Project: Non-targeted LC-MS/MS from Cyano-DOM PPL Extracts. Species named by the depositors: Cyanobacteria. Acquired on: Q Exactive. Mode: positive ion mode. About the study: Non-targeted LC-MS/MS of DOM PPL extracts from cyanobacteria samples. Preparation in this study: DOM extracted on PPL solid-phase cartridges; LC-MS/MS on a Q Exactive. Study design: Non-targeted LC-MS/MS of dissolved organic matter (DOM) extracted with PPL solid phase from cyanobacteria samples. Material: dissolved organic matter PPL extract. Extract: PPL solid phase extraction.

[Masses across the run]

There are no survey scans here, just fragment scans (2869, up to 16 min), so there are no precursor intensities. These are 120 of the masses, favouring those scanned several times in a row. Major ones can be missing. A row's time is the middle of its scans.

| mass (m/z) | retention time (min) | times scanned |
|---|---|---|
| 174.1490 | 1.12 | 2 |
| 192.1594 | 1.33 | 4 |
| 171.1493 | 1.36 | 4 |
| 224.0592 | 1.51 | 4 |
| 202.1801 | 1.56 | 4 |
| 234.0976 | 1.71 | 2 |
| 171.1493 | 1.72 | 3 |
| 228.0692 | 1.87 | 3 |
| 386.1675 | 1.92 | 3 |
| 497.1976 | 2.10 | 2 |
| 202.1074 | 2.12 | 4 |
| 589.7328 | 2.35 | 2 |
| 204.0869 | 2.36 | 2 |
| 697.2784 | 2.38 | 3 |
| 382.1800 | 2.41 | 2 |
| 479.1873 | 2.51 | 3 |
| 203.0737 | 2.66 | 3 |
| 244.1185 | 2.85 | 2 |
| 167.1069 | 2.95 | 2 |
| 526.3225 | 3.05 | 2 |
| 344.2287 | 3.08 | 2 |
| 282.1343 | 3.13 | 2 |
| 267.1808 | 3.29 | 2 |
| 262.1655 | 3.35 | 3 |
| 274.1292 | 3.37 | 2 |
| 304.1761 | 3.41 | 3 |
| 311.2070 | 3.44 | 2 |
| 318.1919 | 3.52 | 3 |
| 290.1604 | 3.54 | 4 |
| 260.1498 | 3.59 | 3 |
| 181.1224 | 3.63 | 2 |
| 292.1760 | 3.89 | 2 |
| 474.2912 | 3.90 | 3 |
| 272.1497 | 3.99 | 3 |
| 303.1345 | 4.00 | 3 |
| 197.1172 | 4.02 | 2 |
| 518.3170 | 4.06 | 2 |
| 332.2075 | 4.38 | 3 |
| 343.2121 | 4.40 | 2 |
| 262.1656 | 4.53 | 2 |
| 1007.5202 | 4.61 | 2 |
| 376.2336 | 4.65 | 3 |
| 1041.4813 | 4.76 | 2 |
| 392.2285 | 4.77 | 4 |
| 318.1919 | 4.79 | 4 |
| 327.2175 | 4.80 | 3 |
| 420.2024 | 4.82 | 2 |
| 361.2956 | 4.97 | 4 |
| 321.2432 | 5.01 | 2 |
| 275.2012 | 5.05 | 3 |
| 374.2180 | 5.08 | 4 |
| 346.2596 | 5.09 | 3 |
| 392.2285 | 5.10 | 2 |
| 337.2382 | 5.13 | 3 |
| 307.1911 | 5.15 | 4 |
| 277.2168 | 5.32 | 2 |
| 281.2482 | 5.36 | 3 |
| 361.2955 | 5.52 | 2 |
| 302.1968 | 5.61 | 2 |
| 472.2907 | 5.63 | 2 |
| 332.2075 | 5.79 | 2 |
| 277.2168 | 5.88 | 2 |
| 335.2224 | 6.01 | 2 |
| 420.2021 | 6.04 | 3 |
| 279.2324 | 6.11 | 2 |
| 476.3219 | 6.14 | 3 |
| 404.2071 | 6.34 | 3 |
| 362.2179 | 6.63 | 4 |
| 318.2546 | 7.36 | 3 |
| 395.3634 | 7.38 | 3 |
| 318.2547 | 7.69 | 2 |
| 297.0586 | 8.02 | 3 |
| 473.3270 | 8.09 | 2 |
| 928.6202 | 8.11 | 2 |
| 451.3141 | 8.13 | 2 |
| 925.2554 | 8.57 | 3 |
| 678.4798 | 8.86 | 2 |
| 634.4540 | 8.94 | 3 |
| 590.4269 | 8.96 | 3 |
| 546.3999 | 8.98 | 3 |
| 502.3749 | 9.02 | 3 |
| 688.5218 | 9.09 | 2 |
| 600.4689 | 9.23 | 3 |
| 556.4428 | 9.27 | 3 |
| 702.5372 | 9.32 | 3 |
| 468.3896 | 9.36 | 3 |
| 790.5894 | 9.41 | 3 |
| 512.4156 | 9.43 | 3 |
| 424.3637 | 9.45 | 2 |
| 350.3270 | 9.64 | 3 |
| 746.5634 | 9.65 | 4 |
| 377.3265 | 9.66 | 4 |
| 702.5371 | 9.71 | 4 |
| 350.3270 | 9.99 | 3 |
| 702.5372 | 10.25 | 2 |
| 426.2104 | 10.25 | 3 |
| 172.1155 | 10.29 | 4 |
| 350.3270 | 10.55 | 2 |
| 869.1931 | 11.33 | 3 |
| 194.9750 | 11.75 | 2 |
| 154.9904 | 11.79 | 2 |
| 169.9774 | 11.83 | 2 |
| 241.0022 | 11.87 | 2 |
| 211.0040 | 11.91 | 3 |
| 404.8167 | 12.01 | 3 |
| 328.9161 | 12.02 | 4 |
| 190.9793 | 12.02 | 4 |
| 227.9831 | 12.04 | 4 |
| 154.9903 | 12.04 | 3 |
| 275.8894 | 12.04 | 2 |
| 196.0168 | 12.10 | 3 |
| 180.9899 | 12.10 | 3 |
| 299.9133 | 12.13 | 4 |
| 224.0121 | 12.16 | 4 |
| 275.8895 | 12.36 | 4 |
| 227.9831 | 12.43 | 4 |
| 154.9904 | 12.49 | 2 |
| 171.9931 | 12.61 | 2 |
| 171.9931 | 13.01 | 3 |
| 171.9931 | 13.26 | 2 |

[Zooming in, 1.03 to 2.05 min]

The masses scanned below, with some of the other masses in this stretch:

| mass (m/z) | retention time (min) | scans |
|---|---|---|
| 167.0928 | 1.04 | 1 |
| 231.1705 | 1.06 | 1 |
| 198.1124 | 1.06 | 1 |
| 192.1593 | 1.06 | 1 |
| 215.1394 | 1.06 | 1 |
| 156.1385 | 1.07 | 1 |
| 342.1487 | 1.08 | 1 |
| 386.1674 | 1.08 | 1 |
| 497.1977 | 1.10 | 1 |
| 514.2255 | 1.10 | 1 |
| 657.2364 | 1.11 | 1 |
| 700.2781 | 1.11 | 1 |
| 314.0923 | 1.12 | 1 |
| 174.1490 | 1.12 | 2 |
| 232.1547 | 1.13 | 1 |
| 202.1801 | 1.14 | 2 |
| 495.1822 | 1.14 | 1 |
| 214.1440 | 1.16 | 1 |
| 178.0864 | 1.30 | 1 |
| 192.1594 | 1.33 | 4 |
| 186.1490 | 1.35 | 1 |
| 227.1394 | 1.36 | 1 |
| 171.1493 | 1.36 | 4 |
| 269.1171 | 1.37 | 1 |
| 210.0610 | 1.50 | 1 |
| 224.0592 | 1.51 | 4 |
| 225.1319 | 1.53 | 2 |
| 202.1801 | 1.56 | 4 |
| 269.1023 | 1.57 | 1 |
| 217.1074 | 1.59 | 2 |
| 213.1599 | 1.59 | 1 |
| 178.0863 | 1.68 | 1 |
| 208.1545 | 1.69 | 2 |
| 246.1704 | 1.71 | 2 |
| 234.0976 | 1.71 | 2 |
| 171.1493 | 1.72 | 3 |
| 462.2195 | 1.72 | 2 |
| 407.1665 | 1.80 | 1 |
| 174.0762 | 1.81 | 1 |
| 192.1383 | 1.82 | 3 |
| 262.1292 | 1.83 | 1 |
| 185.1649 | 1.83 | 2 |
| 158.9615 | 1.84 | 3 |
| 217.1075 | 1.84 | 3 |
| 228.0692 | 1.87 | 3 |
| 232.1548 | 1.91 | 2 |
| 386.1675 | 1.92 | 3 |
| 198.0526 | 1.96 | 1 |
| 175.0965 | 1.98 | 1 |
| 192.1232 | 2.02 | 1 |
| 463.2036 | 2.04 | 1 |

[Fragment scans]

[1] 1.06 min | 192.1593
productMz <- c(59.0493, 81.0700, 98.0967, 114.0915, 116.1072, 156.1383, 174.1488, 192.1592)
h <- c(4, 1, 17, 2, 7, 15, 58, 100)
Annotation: Assigned ions: 174.1488 C9H20NO2+, 156.1383 C9H18NO+, 116.1072 C6H14NO+, 114.0915 C6H12NO+, 98.0967 C6H12N+, 59.0493 C3H7O+. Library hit: Triisopropanolamine; C9H21NO3; [M+H]+; CC(O)CN(CC(C)O)CC(C)O.

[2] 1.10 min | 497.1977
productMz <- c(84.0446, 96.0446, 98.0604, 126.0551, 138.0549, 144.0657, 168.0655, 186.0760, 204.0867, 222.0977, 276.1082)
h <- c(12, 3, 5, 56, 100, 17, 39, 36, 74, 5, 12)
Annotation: Neutral formula C19H32N2O13 ([M+H]+); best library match (NAG)(NAM)-None, SMILES O(C(C)C(=O)O)C1C(NC(C)=O)C(O)OC(CO)C1OC1OC(CO)C(O)C(O)C1NC(C)=O.

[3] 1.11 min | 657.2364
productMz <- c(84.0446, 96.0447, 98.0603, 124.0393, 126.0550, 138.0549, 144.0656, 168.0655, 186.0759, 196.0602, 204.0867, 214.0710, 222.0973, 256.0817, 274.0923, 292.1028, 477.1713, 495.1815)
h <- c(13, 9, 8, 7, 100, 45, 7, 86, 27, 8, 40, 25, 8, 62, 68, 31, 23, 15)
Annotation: Fragments: 168.0655 C8H10NO3+, 126.0550 C6H8NO2+. Composition C25H41N2O18+; not identified further. (p = 1.00) Class: Organooxygen compounds.

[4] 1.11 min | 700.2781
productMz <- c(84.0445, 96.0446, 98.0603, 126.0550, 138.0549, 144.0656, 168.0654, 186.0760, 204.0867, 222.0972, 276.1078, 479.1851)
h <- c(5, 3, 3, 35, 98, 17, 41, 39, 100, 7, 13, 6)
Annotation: Ion C27H46N3O18+, likely [M+H]+ of C27H45N3O18; structure open. (p = 0.99). Class: Organooxygen compounds.
Candidates for C27H45N3O18 [M+H]+, with the chance of each: CC(=O)NC1C(O)OC(CO)C(OC2OC(CO)C(OC3OC(CO)C(O)C(O)C3NC(C)=O)C(OC(C)C(=O)O)C2NC(C)=O)C1O, p=0.47 | other, p=0.53

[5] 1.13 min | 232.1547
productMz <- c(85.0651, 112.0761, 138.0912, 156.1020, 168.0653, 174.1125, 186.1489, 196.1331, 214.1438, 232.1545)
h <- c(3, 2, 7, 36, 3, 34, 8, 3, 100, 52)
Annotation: Composition C11H22NO4+; not identified further. (p = 0.99)

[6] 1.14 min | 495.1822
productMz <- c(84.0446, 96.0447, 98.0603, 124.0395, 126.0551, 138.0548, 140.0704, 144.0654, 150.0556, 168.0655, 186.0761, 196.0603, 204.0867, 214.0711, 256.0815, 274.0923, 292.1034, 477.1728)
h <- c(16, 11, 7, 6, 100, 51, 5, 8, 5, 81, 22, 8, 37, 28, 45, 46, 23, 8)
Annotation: Composition C19H31N2O13+; not identified further. (p = 0.99) Class: Organooxygen compounds.

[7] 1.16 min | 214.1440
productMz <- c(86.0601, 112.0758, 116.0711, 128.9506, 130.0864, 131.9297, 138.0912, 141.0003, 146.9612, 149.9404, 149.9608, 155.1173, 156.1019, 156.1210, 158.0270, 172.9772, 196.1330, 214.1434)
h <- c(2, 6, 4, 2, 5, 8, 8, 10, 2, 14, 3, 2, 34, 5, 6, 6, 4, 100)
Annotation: Assigned product ions: 156.1019 C8H14NO2+, 138.0912 C8H12NO+, 130.0864 C6H12NO2+, 112.0758 C6H10NO+. Composition C11H20NO3+; not identified further. (p = 0.99)

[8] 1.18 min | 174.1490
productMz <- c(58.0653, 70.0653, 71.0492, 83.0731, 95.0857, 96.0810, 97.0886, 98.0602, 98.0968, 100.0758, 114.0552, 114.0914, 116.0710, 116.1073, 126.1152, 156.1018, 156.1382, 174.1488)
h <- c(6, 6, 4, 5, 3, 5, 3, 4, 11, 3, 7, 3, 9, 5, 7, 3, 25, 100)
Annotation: Appears at about the same time as scan 1, and the two masses fit one molecule, C9H21NO3, as [M+H]+ there and [M+H-H2O]+ here. That would make the ion C9H20NO2+.

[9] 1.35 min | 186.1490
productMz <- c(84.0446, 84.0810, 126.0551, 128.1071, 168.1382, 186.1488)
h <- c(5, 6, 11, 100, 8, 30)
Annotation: Peaks explained: 168.1382 C10H18NO+, 128.1071 C7H14NO+, 84.0810 C5H10N+, 84.0446 C4H6NO+. Tentative composition C10H20NO2+. (p = 0.85)

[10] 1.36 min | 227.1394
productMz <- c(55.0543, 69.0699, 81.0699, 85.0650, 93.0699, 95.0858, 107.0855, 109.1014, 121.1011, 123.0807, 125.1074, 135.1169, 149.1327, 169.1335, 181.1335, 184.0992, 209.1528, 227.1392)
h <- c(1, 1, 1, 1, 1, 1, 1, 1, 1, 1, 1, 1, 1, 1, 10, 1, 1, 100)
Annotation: Assigned product ions: 181.1335 C10H17N2O+, 169.1335 C9H17N2O+. Ion C11H19N2O3+, likely [M+H]+ of C11H18N2O3; structure open. (p = 0.74)

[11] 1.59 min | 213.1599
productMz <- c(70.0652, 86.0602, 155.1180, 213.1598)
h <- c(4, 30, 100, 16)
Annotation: Ion C11H21N2O2+, likely [M+H]+ of C11H20N2O2; structure open. (p = 0.93).
Candidates for C11H20N2O2 [M+H]+, with the chance of each: N-ethyl-N-methyl-2-(2-oxopropyl)pyrrolidine-1-carboxamide, CCN(C)C(=O)N1CCCC1CC(C)=O, p=0.15 | N-methyl-3-[2-(2-oxopropyl)pyrrolidin-1-yl]propanamide, CNC(=O)CCN1CCCC1CC(C)=O, p=0.04 | other, p=0.81

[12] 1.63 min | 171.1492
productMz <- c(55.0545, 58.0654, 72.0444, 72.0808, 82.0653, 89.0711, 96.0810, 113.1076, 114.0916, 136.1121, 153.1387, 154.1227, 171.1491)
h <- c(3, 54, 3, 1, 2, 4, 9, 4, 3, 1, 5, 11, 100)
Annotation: Fragment formulas: 154.1227 C9H16NO+, 96.0810 C6H10N+, 58.0654 C3H8N+. Ion C9H19N2O+, likely [M+H]+ of C9H18N2O; structure open. (p = 0.98).
Candidates for C9H18N2O [M+H]+, with the chance of each: CC1(C)CC(=NO)CC(C)(C)N1, p=0.38 | other, p=0.62

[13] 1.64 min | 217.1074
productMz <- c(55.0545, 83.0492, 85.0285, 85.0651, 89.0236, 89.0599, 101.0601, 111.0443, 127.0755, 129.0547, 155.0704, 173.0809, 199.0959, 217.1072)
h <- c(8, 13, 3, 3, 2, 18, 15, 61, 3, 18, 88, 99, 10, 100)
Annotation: Composition C10H17O5+; not identified further. (p = 0.99)

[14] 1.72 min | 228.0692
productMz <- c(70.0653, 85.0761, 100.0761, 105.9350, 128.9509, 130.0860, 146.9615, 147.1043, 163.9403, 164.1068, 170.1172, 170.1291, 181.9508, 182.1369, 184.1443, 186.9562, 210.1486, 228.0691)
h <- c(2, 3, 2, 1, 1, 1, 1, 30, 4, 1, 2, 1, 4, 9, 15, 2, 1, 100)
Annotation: Tentative composition C10H14NO3S+.

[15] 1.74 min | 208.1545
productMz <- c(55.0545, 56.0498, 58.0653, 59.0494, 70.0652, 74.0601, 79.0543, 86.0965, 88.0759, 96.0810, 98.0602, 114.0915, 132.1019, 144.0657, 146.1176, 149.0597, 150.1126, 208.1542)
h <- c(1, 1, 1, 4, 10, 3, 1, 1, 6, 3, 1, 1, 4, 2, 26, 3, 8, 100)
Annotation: Fragment formulas: 150.1126 C6H16NO3+, 146.1176 C7H16NO2+, 70.0652 C4H8N+. Composition C9H22NO4+; not identified further. (p = 1.00).
Candidates for C9H22NO4 [M]+, with the chance of each: tris(2-hydroxyethyl)-(2-hydroxypropyl)azanium, CC(O)C[N+](CCO)(CCO)CCO, p=0.19 | other, p=0.81

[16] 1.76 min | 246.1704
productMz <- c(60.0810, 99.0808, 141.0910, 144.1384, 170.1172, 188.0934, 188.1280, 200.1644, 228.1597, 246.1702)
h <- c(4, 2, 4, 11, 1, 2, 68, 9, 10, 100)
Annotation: Composition C12H24NO4+; not identified further. (p = 0.99)

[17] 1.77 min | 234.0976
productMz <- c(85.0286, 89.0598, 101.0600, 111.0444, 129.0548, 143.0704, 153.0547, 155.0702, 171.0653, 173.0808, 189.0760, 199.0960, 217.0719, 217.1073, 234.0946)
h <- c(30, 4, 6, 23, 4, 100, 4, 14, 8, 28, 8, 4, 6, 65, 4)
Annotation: Fragment formulas: 173.0808 C8H13O4+, 171.0653 C8H11O4+, 155.0702 C8H11O3+, 143.0704 C7H11O3+, 111.0444 C6H7O2+, 85.0286 C4H5O2+. Composition C9H16NO6+; not identified further. (p = 0.98)

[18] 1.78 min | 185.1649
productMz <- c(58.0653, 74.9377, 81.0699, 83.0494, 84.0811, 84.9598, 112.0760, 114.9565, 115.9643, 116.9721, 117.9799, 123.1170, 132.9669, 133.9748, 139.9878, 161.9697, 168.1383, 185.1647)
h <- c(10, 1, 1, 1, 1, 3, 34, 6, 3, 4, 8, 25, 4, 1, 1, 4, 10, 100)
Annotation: Fragment formulas: 168.1383 C10H18NO+, 123.1170 C9H15+, 112.0760 C6H10NO+, 58.0653 C3H8N+. Composition C10H21N2O+; not identified further. (p = 0.95)

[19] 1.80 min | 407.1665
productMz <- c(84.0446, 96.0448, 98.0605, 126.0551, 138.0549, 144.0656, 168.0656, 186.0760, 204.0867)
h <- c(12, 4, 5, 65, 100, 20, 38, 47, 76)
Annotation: Fragment formulas: 204.0867 C8H14NO5+, 186.0760 C8H12NO4+, 168.0656 C8H10NO3+, 144.0656 C6H10NO3+, 138.0549 C7H8NO2+, 126.0551 C6H8NO2+. Composition C16H27N2O10+; not identified further. (p = 1.00) Class: Organooxygen compounds.

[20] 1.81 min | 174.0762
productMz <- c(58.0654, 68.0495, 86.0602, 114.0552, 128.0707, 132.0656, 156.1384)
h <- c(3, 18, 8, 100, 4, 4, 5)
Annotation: Assigned product ions: 114.0552 C5H8NO2+, 68.0495 C4H6N+. Composition C7H12NO4+; not identified further. (p = 1.00) Class: Carboxylic acids and derivatives.

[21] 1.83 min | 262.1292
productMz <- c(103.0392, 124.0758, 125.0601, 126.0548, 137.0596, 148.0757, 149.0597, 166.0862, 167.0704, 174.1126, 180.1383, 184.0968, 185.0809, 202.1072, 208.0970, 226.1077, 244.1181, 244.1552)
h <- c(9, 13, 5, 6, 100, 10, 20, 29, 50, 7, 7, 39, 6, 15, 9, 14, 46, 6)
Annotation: Ion C11H20NO6+, likely [M+H]+ of C11H19NO6; structure open. (p = 0.85)

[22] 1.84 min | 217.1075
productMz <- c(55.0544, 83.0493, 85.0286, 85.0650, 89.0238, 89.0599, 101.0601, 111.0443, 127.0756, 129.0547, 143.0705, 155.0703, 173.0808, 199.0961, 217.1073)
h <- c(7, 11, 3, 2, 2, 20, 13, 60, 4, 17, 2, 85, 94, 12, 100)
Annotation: Losses from the precursor: H2O to 199.0961. Peaks explained: 173.0808 C8H13O4+, 155.0703 C8H11O3+, 129.0547 C6H9O3+, 111.0443 C6H7O2+, 101.0601 C5H9O2+, 89.0599 C4H9O2+. [M+H]+ of C10H16O5; a weak lead is Lactone G (AA-DEG), O=C1CCCCC(=O)OCCOCCO1 or something close to it. (p = 0.62).
Candidates for C10H16O5 [M+H]+, with the chance of each: Lactone G (AA-DEG), O=C1CCCCC(=O)OCCOCCO1, p=0.16 | other, p=0.84

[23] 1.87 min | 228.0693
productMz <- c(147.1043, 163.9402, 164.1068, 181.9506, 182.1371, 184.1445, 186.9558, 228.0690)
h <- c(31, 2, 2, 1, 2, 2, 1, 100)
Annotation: Tentative composition C10H14NO3S+. (p = 0.51)

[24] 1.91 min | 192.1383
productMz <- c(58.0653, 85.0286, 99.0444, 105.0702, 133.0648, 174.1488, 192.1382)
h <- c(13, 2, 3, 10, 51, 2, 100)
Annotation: Losses from the precursor: C3H9N to 133.0648. Ion C12H18NO+, likely [M+H]+ of C12H17NO; structure open. (p = 0.79).
Candidates, with the chance of each: (4-acetylphenyl)methyl-trimethylazanium, CC(=O)c1ccc(C[N+](C)(C)C)cc1 as [M]+, p=0.18 | 6-MAPDB, CNC(C)Cc1ccc2c(c1)OCC2 as [M+H]+, p=0.03 | other, p=0.79

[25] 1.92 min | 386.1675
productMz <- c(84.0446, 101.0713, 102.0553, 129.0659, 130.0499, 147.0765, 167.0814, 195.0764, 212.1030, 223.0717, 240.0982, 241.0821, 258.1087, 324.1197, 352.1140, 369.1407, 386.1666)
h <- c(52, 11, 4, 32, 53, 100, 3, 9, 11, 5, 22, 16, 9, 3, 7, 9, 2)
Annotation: [M+H]+ of C15H23N5O7; a weak lead is NC(=O)CCC(NC(=O)C(CCC(N)=O)NC(=O)C1CCC(=O)N1)C(=O)O or something close to it. (p = 0.51).
Candidates, with the chance of each: NC(=O)CCC(NC(=O)C(CCC(N)=O)NC(=O)C1CCC(=O)N1)C(=O)O as [M+H]+, p=0.24 | Glu-Gln-Gln, NC(=O)CCC(NC(=O)C(CCC(N)=O)NC(=O)C(N)CCC(=O)O)C(=O)O as [M+H-H2O]+, p=0.03 | other, p=0.73

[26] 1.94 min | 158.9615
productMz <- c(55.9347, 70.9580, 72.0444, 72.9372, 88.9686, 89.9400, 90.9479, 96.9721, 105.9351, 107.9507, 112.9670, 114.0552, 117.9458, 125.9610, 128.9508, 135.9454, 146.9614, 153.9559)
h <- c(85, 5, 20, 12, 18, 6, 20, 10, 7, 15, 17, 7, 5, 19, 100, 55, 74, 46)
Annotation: Likely salt cluster ion. (p = 0.80)

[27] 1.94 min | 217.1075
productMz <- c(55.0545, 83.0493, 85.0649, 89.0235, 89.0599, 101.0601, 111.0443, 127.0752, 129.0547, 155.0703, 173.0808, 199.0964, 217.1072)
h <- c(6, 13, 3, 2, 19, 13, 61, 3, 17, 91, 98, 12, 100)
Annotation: Losses from the precursor: H2O to 199.0964. Assigned ions: 173.0808 C8H13O4+, 155.0703 C8H11O3+, 111.0443 C6H7O2+. [M+H]+ of C10H16O5; a weak lead is Lactone G (AA-DEG), O=C1CCCCC(=O)OCCOCCO1 or something close to it. (p = 0.62).
Candidates for C10H16O5 [M+H]+, with the chance of each: Lactone G (AA-DEG), O=C1CCCCC(=O)OCCOCCO1, p=0.31 | other, p=0.69

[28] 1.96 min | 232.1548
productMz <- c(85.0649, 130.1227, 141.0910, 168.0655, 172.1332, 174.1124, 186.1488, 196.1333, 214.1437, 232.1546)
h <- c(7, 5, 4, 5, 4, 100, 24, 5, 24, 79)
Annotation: Composition C11H22NO4+; not identified further. (p = 0.99)

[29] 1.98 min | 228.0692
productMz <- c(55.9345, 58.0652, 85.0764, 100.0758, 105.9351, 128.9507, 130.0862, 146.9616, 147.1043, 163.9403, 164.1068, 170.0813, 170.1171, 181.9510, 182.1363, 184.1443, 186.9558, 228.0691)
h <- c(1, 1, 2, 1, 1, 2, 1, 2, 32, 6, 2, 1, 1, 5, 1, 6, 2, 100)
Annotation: Tentative composition C10H14NO3S+. (p = 0.51)

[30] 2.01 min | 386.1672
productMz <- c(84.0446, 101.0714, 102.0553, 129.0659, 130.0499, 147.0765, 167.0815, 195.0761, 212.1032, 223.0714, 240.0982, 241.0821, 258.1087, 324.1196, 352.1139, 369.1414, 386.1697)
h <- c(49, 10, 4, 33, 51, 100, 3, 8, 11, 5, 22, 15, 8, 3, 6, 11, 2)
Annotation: Losses from the precursor: NH3 to 369.1414. Assigned product ions: 147.0765 C5H11N2O3+, 130.0499 C5H8NO3+, 84.0446 C4H6NO+. [M+H]+ of C15H23N5O7; a weak lead is NC(=O)CCC(NC(=O)C(CCC(N)=O)NC(=O)C1CCC(=O)N1)C(=O)O or something close to it. (p = 0.51).
Candidates, with the chance of each: NC(=O)CCC(NC(=O)C(CCC(N)=O)NC(=O)C1CCC(=O)N1)C(=O)O as [M+H]+, p=0.24 | Glu-Gln-Gln, NC(=O)CCC(NC(=O)C(CCC(N)=O)NC(=O)C(N)CCC(=O)O)C(=O)O as [M+H-H2O]+, p=0.03 | other, p=0.73

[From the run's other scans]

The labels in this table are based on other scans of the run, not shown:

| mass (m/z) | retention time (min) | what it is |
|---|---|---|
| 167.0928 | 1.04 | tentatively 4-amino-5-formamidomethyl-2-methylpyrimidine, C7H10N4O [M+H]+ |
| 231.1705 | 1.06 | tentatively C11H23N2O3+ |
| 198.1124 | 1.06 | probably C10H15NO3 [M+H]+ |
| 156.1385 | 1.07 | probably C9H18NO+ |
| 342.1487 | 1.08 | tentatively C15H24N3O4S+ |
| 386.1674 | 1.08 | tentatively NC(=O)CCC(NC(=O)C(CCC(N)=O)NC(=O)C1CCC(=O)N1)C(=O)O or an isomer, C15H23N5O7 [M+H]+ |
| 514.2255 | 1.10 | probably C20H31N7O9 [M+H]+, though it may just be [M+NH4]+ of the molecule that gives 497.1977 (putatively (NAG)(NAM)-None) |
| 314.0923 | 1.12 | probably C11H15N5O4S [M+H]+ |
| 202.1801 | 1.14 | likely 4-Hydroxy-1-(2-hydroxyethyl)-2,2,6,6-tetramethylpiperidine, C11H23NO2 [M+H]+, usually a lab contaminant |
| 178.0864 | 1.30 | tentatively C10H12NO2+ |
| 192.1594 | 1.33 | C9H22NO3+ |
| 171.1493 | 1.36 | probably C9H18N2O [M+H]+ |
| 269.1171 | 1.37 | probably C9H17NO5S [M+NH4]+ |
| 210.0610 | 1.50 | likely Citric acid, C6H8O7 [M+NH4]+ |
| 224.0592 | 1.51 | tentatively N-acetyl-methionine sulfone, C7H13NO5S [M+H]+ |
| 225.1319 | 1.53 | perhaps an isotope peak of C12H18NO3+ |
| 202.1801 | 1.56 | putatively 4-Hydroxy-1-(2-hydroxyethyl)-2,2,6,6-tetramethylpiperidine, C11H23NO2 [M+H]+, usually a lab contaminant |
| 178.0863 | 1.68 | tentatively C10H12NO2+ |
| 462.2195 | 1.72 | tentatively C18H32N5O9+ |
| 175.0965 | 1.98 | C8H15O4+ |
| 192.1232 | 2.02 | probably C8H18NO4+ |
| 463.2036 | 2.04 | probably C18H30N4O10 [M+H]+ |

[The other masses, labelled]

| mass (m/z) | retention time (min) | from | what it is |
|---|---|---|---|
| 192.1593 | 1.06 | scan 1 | putatively Triisopropanolamine, C9H21NO3 [M+H]+, usually a lab contaminant |
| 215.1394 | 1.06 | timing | probably [M+NH4]+ of the molecule that gives 198.1124 (C10H15NO3) |
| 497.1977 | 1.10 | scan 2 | putatively (NAG)(NAM)-None, C19H32N2O13 [M+H]+ |
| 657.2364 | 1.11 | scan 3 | C25H41N2O18+ |
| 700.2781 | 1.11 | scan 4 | probably C27H45N3O18 [M+H]+ |
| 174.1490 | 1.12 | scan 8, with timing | probably [M+H-H2O]+ of the molecule that gives 192.1593 (putatively Triisopropanolamine), usually a lab contaminant |
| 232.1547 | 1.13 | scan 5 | C11H22NO4+ |
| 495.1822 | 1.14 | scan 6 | C19H31N2O13+ |
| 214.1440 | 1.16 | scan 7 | C11H20NO3+ |
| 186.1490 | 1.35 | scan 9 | tentatively C10H20NO2+ |
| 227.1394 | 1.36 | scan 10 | probably C11H18N2O3 [M+H]+ |
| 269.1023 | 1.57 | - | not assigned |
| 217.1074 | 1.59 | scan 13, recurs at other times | C10H17O5+ (perhaps background, or a peak's tail) |
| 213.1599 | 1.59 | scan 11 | probably C11H20N2O2 [M+H]+ |
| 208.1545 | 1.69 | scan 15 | C9H22NO4+ |
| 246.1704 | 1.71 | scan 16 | C12H24NO4+ |
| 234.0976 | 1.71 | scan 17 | C9H16NO6+ |
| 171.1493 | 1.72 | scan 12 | probably C9H18N2O [M+H]+ |
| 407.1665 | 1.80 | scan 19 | C16H27N2O10+ |
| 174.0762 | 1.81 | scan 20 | C7H12NO4+ |
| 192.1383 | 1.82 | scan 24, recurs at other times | probably C12H17NO [M+H]+ (perhaps background, or a peak's tail) |
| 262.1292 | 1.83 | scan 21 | probably C11H19NO6 [M+H]+ |
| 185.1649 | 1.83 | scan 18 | C10H21N2O+ |
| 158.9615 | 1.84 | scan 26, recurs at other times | probably a salt cluster ion (perhaps background, or a peak's tail) |
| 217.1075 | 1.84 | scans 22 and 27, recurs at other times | tentatively Lactone G (AA-DEG) or an isomer, C10H16O5 [M+H]+, usually a lab contaminant (perhaps background, or a peak's tail) |
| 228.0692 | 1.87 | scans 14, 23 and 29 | tentatively C10H14NO3S+ |
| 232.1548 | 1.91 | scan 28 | C11H22NO4+ |
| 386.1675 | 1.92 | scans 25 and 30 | tentatively NC(=O)CCC(NC(=O)C(CCC(N)=O)NC(=O)C1CCC(=O)N1)C(=O)O or an isomer, C15H23N5O7 [M+H]+ |
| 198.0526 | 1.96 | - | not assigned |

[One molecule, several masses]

- At 1.06 min, 2 masses probably come from one molecule, C10H15NO3: 198.1124 [M+H]+ and 215.1394 [M+NH4]+.
- At 1.06 min, 2 masses probably come from one molecule, putatively Triisopropanolamine (C9H21NO3), usually a lab contaminant: 192.1593 [M+H]+ and 174.1490 [M+H-H2O]+.